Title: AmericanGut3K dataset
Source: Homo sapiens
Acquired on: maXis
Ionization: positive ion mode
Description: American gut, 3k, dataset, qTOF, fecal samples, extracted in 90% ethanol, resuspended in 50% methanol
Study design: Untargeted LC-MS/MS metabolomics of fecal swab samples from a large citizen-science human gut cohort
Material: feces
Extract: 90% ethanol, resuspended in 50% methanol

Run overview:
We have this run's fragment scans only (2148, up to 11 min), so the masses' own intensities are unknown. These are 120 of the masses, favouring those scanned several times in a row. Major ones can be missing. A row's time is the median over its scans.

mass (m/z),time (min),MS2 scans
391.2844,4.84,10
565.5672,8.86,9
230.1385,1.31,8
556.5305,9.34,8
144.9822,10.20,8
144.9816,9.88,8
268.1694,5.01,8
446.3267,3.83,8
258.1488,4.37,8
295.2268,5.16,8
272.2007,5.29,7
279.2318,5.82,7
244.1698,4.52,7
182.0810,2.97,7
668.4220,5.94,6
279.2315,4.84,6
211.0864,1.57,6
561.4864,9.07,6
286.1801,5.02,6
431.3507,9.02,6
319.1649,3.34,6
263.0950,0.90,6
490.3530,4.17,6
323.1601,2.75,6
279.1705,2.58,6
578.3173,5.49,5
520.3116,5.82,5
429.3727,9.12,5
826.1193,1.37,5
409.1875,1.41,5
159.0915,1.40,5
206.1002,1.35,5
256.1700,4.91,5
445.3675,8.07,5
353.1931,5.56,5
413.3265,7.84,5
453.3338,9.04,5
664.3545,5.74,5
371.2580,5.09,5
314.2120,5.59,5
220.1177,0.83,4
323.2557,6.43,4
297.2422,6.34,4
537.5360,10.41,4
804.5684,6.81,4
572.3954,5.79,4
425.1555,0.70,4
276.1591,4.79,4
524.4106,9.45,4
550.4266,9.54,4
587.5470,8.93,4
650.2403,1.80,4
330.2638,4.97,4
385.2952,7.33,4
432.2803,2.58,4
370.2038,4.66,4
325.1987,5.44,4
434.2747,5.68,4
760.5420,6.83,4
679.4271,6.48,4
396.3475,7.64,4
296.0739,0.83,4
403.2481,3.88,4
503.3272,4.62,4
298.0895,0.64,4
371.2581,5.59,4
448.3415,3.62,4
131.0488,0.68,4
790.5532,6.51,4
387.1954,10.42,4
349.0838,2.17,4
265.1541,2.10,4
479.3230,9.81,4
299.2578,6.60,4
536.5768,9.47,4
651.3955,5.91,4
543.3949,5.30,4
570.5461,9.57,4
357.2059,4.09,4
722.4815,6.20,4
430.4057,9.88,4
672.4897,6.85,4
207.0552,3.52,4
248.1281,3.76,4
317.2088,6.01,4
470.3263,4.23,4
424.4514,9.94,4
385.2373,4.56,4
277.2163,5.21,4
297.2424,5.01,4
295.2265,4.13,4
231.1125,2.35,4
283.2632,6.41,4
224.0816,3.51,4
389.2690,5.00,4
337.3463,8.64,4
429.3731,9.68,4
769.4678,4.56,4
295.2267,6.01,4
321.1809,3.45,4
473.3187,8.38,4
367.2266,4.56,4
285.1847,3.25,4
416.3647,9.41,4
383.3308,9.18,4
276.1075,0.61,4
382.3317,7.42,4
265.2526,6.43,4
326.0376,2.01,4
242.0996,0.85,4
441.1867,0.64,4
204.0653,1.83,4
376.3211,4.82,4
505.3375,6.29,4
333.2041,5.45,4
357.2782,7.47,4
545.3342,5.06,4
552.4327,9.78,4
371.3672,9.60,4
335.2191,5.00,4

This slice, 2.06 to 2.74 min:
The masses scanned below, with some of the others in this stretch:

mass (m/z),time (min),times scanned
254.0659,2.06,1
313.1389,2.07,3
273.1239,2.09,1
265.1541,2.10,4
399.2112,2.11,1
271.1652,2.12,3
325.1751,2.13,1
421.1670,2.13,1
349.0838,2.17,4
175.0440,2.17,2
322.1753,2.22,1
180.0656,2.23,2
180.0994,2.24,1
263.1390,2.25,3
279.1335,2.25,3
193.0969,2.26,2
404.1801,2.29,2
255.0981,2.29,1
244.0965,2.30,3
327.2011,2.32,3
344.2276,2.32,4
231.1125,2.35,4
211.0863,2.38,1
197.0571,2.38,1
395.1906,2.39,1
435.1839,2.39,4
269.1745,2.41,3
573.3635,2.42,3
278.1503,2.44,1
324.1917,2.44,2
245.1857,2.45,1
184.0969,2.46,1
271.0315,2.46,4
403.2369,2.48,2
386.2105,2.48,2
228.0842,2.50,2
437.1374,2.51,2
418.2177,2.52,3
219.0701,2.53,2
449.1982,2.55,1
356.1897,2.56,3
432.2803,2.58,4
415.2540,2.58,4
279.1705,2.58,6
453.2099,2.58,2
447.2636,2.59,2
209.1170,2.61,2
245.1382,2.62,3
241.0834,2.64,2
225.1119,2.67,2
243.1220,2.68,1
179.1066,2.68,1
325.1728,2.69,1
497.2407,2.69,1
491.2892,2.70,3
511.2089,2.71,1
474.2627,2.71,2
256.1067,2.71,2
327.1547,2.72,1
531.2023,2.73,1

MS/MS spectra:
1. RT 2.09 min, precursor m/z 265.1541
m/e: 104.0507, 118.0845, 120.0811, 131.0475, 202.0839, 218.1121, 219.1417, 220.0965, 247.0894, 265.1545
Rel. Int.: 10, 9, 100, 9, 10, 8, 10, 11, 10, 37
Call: Likely formula C14H20N2O3 ([M+H]+, ion C14H21N2O3+). Estimated probability 0.80.
Peak assignments:
120.0811: C8H10N+
220.0965: C12H14NO3+ loss of C2H7N
265.1545: C14H21N2O3+ precursor
Possible structures for C14H20N2O3 [M+H]+ (probability):
Phenylalanylvaline, CC(C)C(NC(=O)C(N)Cc1ccccc1)C(=O)O, p=0.23
something else, p=0.77

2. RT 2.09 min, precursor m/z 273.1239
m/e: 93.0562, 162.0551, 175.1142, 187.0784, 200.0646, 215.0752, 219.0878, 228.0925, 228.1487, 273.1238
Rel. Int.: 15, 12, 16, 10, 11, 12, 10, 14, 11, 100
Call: Best ion formula, uncertain: C15H17N2O3+. A better scan would help confirm this.

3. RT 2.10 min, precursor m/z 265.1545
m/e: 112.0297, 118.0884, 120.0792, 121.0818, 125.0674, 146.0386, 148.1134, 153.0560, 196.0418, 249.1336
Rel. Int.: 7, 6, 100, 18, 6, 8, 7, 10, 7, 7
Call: The ion is C14H21N2O3+.

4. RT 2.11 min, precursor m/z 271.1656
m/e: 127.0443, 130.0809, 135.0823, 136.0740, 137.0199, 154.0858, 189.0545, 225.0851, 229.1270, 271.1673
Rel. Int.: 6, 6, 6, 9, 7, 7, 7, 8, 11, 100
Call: Small ions: 154.0858 C8H12NO2+. No formula scored well. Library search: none.

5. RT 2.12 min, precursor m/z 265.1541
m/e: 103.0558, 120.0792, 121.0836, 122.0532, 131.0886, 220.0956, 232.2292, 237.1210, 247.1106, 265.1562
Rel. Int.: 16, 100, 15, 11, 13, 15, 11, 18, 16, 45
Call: Best ion formula, uncertain: C14H21N2O3+.

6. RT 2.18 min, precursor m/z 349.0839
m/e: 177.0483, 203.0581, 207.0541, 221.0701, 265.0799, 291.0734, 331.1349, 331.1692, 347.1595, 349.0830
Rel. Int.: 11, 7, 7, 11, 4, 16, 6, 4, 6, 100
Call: No formula scored well. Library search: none.

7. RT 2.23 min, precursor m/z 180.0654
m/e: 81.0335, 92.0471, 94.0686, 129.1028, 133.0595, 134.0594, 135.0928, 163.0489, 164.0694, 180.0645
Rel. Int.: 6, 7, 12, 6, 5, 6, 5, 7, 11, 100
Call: Likely formula C9H9NO3 ([M+H]+, ion C9H10NO3+).

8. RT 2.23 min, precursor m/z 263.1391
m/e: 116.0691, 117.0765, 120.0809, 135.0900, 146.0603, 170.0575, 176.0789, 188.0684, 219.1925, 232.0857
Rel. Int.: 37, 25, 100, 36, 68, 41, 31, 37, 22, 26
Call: Likely formula C14H18N2O3 ([M+H]+, ion C14H19N2O3+).

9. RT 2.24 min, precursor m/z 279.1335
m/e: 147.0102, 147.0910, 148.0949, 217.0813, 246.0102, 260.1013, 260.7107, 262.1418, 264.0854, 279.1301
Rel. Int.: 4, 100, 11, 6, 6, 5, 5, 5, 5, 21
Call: Likely formula C14H18N2O4 ([M+H]+, ion C14H19N2O4+). Estimated probability 0.88. Likely class: Nucleoside and nucleotide analogues.
Peak assignments:
147.0910: C9H11N2+
279.1301: C14H19N2O4+ precursor
Possible structures for C14H18N2O4 [M+H]+ (probability):
alpha-ribazole, Cc1cc2ncn(C3OC(CO)C(O)C3O)c2cc1C, p=0.46
CCc1nc2ccccc2n1C1OC(CO)C(O)C1O, p=0.03
something else, p=0.51

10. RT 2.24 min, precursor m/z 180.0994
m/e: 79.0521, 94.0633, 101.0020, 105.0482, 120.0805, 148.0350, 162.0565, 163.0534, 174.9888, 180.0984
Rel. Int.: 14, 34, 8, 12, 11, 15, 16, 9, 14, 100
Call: Best ion formula, uncertain: C8H15NNaO2+.

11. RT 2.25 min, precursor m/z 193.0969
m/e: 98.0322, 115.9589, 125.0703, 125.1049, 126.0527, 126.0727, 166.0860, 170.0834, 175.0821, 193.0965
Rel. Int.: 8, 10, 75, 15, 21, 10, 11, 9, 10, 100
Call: Likely formula C10H12N2O2 ([M+H]+, ion C10H13N2O2+).

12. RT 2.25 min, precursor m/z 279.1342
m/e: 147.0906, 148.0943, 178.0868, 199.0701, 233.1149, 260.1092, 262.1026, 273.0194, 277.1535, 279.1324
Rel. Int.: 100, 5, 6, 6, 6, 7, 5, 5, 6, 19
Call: Best ion formula, uncertain: C14H19N2O4+. Estimated probability 0.68.
Peak assignments:
147.0906: C9H11N2+
178.0868: C10H12NO2+
199.0701: C8H11N2O4+ loss of C6H8
279.1324: C14H19N2O4+ precursor
Possible structures for C14H18N2O4 [M+H]+ (probability):
alpha-ribazole, Cc1cc2ncn(C3OC(CO)C(O)C3O)c2cc1C, p=0.46
something else, p=0.54

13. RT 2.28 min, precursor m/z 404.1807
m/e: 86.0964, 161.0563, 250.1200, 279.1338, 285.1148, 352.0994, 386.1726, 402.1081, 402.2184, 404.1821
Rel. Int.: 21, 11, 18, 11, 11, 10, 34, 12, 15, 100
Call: Small ions: 86.0964 C5H12N+. Commonly read as 86.0964 (leucine or isoleucine immonium), though other structures fit. No formula scored well. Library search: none.

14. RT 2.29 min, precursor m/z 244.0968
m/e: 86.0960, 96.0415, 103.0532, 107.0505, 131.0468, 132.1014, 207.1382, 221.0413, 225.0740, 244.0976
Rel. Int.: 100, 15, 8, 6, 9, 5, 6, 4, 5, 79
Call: Best ion formula, uncertain: C14H14NO3+. A better scan would help confirm this.

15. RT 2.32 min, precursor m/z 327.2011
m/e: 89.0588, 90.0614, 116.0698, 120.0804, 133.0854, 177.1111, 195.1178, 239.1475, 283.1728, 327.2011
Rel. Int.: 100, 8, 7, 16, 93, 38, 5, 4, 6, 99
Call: Small ions: 133.0854 C6H13O3+, 120.0804 C8H10N+, 116.0698 C5H10NO2+. Commonly read as 133.0854 (polyethylene glycol unit), 120.0804 (phenylalanine immonium), though other structures fit. No formula scored well. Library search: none.

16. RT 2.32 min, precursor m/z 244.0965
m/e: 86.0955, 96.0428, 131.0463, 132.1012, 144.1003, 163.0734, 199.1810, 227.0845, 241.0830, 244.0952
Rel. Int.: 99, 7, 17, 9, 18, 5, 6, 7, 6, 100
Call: Best ion formula, uncertain: C14H14NO3+. A better scan would help confirm this.

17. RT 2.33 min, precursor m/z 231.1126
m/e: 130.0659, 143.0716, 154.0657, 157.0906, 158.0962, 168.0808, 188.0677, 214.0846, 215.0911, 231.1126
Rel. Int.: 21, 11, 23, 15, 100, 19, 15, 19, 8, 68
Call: Likely Tetrahydroharman-3-carboxylic acid, CC1NC(C(=O)O)Cc2c1[nH]c1ccccc21 (C13H14N2O2, [M+H]+). Estimated probability 0.80. Likely class: Harmala alkaloids. A better scan would help confirm this.
Peak assignments:
154.0657: C11H8N+ loss of C2H7NO2
158.0962: C11H12N+ loss of C2H3NO2
168.0808: C12H10N+ loss of CH5NO2
231.1126: C13H15N2O2+ precursor
Possible structures for C13H14N2O2 [M+H]+ (probability):
Tetrahydroharman-3-carboxylic acid, CC1NC(C(=O)O)Cc2c1[nH]c1ccccc21, p=0.80
something else, p=0.20

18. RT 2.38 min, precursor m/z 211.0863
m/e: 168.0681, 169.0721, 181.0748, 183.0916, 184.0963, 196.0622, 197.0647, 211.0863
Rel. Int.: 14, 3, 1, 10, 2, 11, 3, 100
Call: Pyocyanin, C13H10N2O, [M+H]+, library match (level 2). SMILES Cn1c2cccc(=O)c-2nc2ccccc21.
Peak assignments:
168.0681: C11H8N2+•
181.0748: C12H9N2+ loss of CH2O
183.0916: C12H11N2+ loss of CO
196.0622: C12H8N2O+•
211.0863: C13H11N2O+ precursor

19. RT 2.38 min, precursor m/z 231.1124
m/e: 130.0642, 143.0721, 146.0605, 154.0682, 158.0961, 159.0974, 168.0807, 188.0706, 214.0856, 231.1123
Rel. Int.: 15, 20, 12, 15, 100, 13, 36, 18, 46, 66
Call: Likely Tetrahydroharman-3-carboxylic acid, CC1NC(C(=O)O)Cc2c1[nH]c1ccccc21 (C13H14N2O2, [M+H]+). Estimated probability 0.71. Likely class: Harmala alkaloids.
Peak assignments:
130.0642: C9H8N+ indolylmethyl (quinolinium)
143.0721: C10H9N+•
146.0605: C9H8NO+ loss of C4H7NO
158.0961: C11H12N+ loss of C2H3NO2
168.0807: C12H10N+ loss of CH5NO2
188.0706: C11H10NO2+ loss of C2H5N
214.0856: C13H12NO2+ loss of NH3
231.1123: C13H15N2O2+ precursor
Possible structures for C13H14N2O2 [M+H]+ (probability):
Tetrahydroharman-3-carboxylic acid, CC1NC(C(=O)O)Cc2c1[nH]c1ccccc21, p=0.71
CC1c2c([nH]c3ccccc23)CNC1C(=O)O, p=0.04
something else, p=0.25

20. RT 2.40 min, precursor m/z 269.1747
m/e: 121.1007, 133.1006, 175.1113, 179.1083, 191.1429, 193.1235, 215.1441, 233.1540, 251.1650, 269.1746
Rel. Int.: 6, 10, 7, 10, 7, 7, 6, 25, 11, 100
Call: Likely formula C15H24O4 ([M+H]+, ion C15H25O4+). Estimated probability 0.85.
Peak assignments:
121.1007: C9H13+
133.1006: C10H13+
175.1113: C12H15O+
191.1429: C13H19O+ loss of C2H6O3
233.1540: C15H21O2+ loss of 2 H2O
269.1746: C15H25O4+ precursor
Possible structures for C15H24O4 [M+H]+ (probability):
Deoxydihydro-artemisinin, CC1CCC2C(C)C(O)OC3OC4(C)CCC1C32O4, p=0.10
CC1CCC2C(C)COC3OC4(C)CCC1C32OO4, p=0.03
something else, p=0.87

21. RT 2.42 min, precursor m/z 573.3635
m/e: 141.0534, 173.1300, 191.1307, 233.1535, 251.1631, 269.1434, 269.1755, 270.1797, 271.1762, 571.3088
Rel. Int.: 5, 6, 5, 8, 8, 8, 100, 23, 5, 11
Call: The ion is C30H53O10+. A better scan would help confirm this.

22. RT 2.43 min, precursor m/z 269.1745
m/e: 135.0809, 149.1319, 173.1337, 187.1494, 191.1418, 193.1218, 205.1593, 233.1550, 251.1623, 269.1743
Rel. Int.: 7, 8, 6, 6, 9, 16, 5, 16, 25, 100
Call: Likely formula C15H24O4 ([M+H]+, ion C15H25O4+). Estimated probability 0.85.
Peak assignments:
135.0809: C9H11O+
149.1319: C11H17+
191.1418: C13H19O+ loss of C2H6O3
193.1218: C12H17O2+ loss of C3H8O2
269.1743: C15H25O4+ precursor
Possible structures for C15H24O4 [M+H]+ (probability):
Deoxydihydro-artemisinin, CC1CCC2C(C)C(O)OC3OC4(C)CCC1C32O4, p=0.10
CC1CCC2C(C)COC3OC4(C)CCC1C32OO4, p=0.03
something else, p=0.87

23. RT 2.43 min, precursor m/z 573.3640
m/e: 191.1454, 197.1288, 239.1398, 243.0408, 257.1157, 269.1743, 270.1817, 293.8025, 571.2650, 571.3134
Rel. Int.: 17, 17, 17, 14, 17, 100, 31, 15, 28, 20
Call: The ion is C30H53O10+. A better scan would help confirm this. Much of the strong signal is not assigned to this ion.

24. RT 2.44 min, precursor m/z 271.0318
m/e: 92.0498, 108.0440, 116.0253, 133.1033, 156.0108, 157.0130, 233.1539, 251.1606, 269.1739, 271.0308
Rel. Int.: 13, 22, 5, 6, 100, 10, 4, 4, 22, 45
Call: Tentatively sulfamethizole, Cc1nnc(NS(=O)(=O)c2ccc(N)cc2)s1 (C9H10N4O2S2, [M+H]+). Estimated probability 0.62. Likely class: Benzene and substituted derivatives. A better scan would help confirm this.
Peak assignments:
92.0498: C6H6N+
108.0440: C6H6NO+
156.0108: C6H6NO2S+
271.0308: C9H11N4O2S2+ precursor
Possible structures for C9H10N4O2S2 [M+H]+ (probability):
sulfamethizole, Cc1nnc(NS(=O)(=O)c2ccc(N)cc2)s1, p=0.62
something else, p=0.38

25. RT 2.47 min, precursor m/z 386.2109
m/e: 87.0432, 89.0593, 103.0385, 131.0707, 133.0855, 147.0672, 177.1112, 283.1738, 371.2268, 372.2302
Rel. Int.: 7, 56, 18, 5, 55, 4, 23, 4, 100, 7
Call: Probably not a sample metabolite as such: magnesium adduct ion, MgC13H34N2O9+. Estimated probability 0.74.

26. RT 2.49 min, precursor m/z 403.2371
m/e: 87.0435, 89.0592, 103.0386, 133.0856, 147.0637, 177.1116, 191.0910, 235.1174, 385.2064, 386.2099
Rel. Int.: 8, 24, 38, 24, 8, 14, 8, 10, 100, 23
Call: Probably not a sample metabolite as such: magnesium adduct ion, MgC14H36N4O6Na+. Estimated probability 0.73.

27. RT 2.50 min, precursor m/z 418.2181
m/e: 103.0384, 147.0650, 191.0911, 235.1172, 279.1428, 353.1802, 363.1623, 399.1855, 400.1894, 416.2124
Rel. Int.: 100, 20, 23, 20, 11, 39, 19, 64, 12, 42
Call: Small ions: 147.0650 C6H11O4+, 103.0384 C4H7O3+. No formula scored well. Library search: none.

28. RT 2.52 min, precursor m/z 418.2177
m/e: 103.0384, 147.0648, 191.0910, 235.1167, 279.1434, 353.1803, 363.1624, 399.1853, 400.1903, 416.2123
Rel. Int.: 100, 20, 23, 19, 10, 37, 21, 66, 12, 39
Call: Small ions: 103.0384 C4H7O3+. No formula scored well. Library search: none.

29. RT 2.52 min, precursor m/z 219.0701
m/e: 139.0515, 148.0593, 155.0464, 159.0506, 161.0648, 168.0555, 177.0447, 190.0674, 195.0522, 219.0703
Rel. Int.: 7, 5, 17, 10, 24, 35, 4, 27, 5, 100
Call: No formula scored well. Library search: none.

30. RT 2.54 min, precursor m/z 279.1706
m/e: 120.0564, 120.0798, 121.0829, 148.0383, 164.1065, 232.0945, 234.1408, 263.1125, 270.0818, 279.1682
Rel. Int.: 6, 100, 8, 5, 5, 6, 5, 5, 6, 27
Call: Tentatively Phenylalanylisoleucine, CCC(C)C(NC(=O)C(N)Cc1ccccc1)C(=O)O or a related isomer (C15H22N2O3, [M+H]+). Estimated probability 0.56. Likely class: Carboxylic acids and derivatives.
Peak assignments:
120.0798: C8H10N+
148.0383: C8H6NO2+
164.1065: C10H14NO+
279.1682: C15H23N2O3+ precursor

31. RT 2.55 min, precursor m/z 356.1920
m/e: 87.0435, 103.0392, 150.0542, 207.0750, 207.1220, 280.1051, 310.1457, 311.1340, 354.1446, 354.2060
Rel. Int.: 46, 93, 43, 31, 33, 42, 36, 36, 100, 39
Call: Losses from the precursor: C2H7N to 311.1340. Small ions: 103.0392 C4H7O3+, 87.0435 C4H7O2+. No formula scored well. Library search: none.

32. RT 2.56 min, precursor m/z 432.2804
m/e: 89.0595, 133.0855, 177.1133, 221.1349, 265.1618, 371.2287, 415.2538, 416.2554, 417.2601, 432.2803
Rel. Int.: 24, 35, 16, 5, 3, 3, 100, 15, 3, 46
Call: Tentatively Nonaethylene glycol, OCCOCCOCCOCCOCCOCCOCCOCCOCCO (C18H38O10, [M+NH4]+). This ion alone may not settle the call. Estimated probability 0.56.
Peak assignments:
89.0595: C4H9O2+
133.0855: C6H13O3+
415.2538: C18H39O10+ loss of NH3
432.2803: C18H42NO10+ precursor

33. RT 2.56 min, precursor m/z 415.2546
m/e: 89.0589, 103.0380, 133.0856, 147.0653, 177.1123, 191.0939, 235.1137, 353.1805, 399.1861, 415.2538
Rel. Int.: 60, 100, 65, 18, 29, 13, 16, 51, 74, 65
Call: Comes out with scan 32, and together they fit one molecule, C18H38O10, as [M+NH4]+ there and [M+H]+ here. Likely Nonaethylene glycol, OCCOCCOCCOCCOCCOCCOCCOCCOCCO (C18H38O10, [M+H]+). Estimated probability 0.86. Likely class: Organooxygen compounds. A better scan would help confirm this.
Peak assignments:
89.0589: C4H9O2+
103.0380: C4H7O3+
133.0856: C6H13O3+
147.0653: C6H11O4+
177.1123: C8H17O4+
353.1805: C15H29O9+
415.2538: C18H39O10+ precursor
Possible structures for C18H38O10 [M+H]+ (probability):
Nonaethylene glycol, OCCOCCOCCOCCOCCOCCOCCOCCOCCO, p=0.86
something else, p=0.14

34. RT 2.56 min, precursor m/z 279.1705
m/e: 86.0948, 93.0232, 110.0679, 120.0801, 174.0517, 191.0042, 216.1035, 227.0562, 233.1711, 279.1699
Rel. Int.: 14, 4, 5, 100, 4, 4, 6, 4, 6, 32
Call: Tentatively H-Phe-Leu-OH, CC(C)CC(NC(=O)C(N)Cc1ccccc1)C(=O)O or a related isomer (C15H22N2O3, [M+H]+). Estimated probability 0.56.
Peak assignments:
120.0801: C8H10N+
279.1699: C15H23N2O3+ precursor

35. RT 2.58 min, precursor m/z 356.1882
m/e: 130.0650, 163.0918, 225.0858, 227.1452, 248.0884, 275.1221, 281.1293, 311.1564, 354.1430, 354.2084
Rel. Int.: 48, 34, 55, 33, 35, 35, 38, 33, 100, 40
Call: Losses from the precursor: C5H7NO3 to 227.1452. Small ions: 130.0650 C9H8N+. Commonly read as 130.0650 (indole methylene), though other structures fit. No formula scored well. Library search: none.

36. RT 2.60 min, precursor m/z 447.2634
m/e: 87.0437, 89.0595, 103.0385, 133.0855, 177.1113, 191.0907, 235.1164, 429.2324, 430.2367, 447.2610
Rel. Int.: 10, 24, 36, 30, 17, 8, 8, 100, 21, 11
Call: Small ions: 133.0855 C6H13O3+, 103.0385 C4H7O3+, 89.0595 C4H9O2+, 87.0437 C4H7O2+. Commonly read as 133.0855 (polyethylene glycol unit), 89.0595 (polyethylene glycol unit), though other structures fit. No formula scored well. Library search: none.

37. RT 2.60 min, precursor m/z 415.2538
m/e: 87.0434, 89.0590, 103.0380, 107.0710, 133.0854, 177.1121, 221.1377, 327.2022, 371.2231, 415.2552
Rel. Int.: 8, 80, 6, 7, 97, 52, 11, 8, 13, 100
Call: Elutes with scan 32, and together they fit one molecule, C18H38O10, as [M+NH4]+ there and [M+H]+ here. Likely Nonaethylene glycol, OCCOCCOCCOCCOCCOCCOCCOCCOCCO (C18H38O10, [M+H]+). Estimated probability 0.83. Likely class: Organooxygen compounds.
Peak assignments:
87.0434: C4H7O2+
89.0590: C4H9O2+
103.0380: C4H7O3+
107.0710: C4H11O3+
133.0854: C6H13O3+
177.1121: C8H17O4+
221.1377: C10H21O5+
415.2552: C18H39O10+ precursor
Possible structures for C18H38O10 [M+H]+ (probability):
Nonaethylene glycol, OCCOCCOCCOCCOCCOCCOCCOCCOCCO, p=0.83
something else, p=0.17

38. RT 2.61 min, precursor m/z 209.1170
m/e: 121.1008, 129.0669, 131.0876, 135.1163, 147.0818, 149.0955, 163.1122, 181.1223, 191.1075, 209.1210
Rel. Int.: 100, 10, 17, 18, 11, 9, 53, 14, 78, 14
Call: Tentatively 12-hydroxyjasmonic acid, O=C(O)CC1CCC(=O)C1CC=CCCO or a related isomer (C12H18O4, [M+H-H2O]+). A better scan would help confirm this. Estimated probability 0.60.
Peak assignments:
121.1008: C9H13+ loss of C3H4O3
135.1163: C10H15+ loss of C2H2O3
149.0955: C10H13O+ loss of C2H4O2
163.1122: C11H15O+ loss of CH2O2
181.1223: C11H17O2+ loss of CO
Possible structures for C12H18O4 [M+H-H2O]+ (probability):
12-hydroxyjasmonic acid, O=C(O)CC1CCC(=O)C1CC=CCCO, p=0.21
4'-hydroxyjasmonic acid, CC(O)C=CCC1C(=O)CCC1CC(=O)O, p=0.05
something else, p=0.74

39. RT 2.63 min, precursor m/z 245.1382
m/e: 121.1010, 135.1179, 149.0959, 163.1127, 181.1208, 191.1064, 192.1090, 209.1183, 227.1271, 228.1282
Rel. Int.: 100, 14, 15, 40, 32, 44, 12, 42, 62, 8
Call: Best ion formula, uncertain: C12H21O5+. A better scan would help confirm this. Estimated probability 0.83.
Peak assignments:
121.1010: C9H13+
149.0959: C10H13O+
191.1064: C12H15O2+ loss of 3 H2O
227.1271: C12H19O4+ loss of H2O

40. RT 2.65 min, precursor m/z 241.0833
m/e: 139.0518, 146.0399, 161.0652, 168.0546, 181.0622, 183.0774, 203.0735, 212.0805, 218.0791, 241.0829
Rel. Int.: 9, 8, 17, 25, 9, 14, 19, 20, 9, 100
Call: Losses from the precursor: C2H4O2 to 181.0622. Small ions: 168.0546 C10H6N3+. No formula scored well. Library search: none.

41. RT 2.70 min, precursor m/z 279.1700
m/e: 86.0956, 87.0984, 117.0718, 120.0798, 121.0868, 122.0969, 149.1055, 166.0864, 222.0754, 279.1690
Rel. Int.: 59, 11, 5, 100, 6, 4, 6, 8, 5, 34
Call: Likely formula C15H22N2O3 ([M+H]+, ion C15H23N2O3+). Estimated probability 0.97.
Peak assignments:
86.0956: C5H12N+
120.0798: C8H10N+
122.0969: C8H12N+
166.0864: C9H12NO2+
279.1690: C15H23N2O3+ precursor
Possible structures for C15H22N2O3 [M+H]+ (probability):
H-Leu-Phe-OH, CC(C)CC(N)C(=O)NC(Cc1ccccc1)C(=O)O, p=0.23
H-Ile-Phe, CCC(C)C(N)C(=O)NC(Cc1ccccc1)C(=O)O, p=0.13
something else, p=0.64

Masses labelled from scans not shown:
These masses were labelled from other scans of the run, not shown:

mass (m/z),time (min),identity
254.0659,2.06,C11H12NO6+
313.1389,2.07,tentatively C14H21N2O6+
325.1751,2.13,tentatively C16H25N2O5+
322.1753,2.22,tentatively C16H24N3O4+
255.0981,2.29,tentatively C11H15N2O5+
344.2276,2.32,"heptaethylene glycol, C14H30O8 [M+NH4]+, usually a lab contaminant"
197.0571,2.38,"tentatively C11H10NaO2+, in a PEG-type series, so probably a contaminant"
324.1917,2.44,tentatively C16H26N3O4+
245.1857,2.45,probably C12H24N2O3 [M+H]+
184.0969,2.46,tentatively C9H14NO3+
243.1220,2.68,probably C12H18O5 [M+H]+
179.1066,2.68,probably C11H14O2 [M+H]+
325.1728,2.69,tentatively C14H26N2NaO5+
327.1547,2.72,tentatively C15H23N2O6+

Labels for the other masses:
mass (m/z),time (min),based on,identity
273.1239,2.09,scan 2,tentatively C15H17N2O3+
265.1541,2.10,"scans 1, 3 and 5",probably C14H20N2O3 [M+H]+
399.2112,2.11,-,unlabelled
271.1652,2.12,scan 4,unlabelled
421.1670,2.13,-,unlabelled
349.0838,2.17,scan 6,unlabelled
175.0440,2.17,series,"probably an ethoxylated polymer, one of a series 44.026 Da apart in neutral mass"
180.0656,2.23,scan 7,probably C9H9NO3 [M+H]+
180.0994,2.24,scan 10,tentatively C8H15NNaO2+
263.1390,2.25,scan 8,probably C14H18N2O3 [M+H]+
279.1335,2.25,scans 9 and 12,probably C14H18N2O4 [M+H]+
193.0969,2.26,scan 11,probably C10H12N2O2 [M+H]+
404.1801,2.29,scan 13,unlabelled
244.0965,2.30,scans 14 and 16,tentatively C14H14NO3+
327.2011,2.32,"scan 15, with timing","probably [M+H]+ of the molecule that gives 344.2276 (heptaethylene glycol), usually a lab contaminant"
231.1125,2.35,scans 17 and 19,"likely Tetrahydroharman-3-carboxylic acid, C13H14N2O2 [M+H]+"
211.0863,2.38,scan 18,"putatively Pyocyanin, C13H10N2O [M+H]+"
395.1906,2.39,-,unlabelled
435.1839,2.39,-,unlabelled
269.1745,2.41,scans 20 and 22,probably C15H24O4 [M+H]+
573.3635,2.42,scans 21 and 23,probably C30H53O10+
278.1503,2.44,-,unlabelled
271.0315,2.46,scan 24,"tentatively sulfamethizole, C9H10N4O2S2 [M+H]+, often an added standard"
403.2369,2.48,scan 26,probably a magnesium adduct ion
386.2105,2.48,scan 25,probably a magnesium adduct ion
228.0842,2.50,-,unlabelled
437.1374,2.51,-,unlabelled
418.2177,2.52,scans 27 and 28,unlabelled
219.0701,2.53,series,"probably an ethoxylated polymer, one of a series 44.026 Da apart in neutral mass"
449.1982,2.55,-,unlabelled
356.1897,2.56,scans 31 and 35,unlabelled
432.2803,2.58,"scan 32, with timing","probably [M+NH4]+ of the molecule that gives 415.2540 (likely Nonaethylene glycol), usually a lab contaminant"
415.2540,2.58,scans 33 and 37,"likely Nonaethylene glycol, C18H38O10 [M+H]+, usually a lab contaminant"
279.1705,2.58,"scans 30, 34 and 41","tentatively Phenylalanylisoleucine or an isomer, C15H22N2O3 [M+H]+"
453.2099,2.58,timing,"probably [M+K]+ of the molecule that gives 415.2540 (likely Nonaethylene glycol), usually a lab contaminant"
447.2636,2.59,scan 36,unlabelled
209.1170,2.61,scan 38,"tentatively 12-hydroxyjasmonic acid or an isomer, C12H18O4 [M+H-H2O]+"
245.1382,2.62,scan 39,tentatively C12H21O5+
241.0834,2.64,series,"probably an ethoxylated polymer, one of a series 44.026 Da apart in neutral mass"
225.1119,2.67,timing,probably [M+H-H2O]+ of the molecule that gives 243.1220 (C12H18O5)
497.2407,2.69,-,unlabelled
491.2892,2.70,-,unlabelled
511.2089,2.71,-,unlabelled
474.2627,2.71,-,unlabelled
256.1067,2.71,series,"probably an ethoxylated polymer, one of a series 44.026 Da apart in neutral mass"
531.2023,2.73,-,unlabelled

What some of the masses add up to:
- At 2.32 min, 2 masses probably come from one molecule, heptaethylene glycol (C14H30O8), usually a lab contaminant: 344.2276 [M+NH4]+ and 327.2011 [M+H]+.
- At 2.58 min, 3 masses probably come from one molecule, likely Nonaethylene glycol (C18H38O10), usually a lab contaminant: 415.2540 [M+H]+, 432.2803 [M+NH4]+ and 453.2099 [M+K]+.
- At 2.68 min, 2 masses probably come from one molecule, C12H18O5: 243.1220 [M+H]+ and 225.1119 [M+H-H2O]+.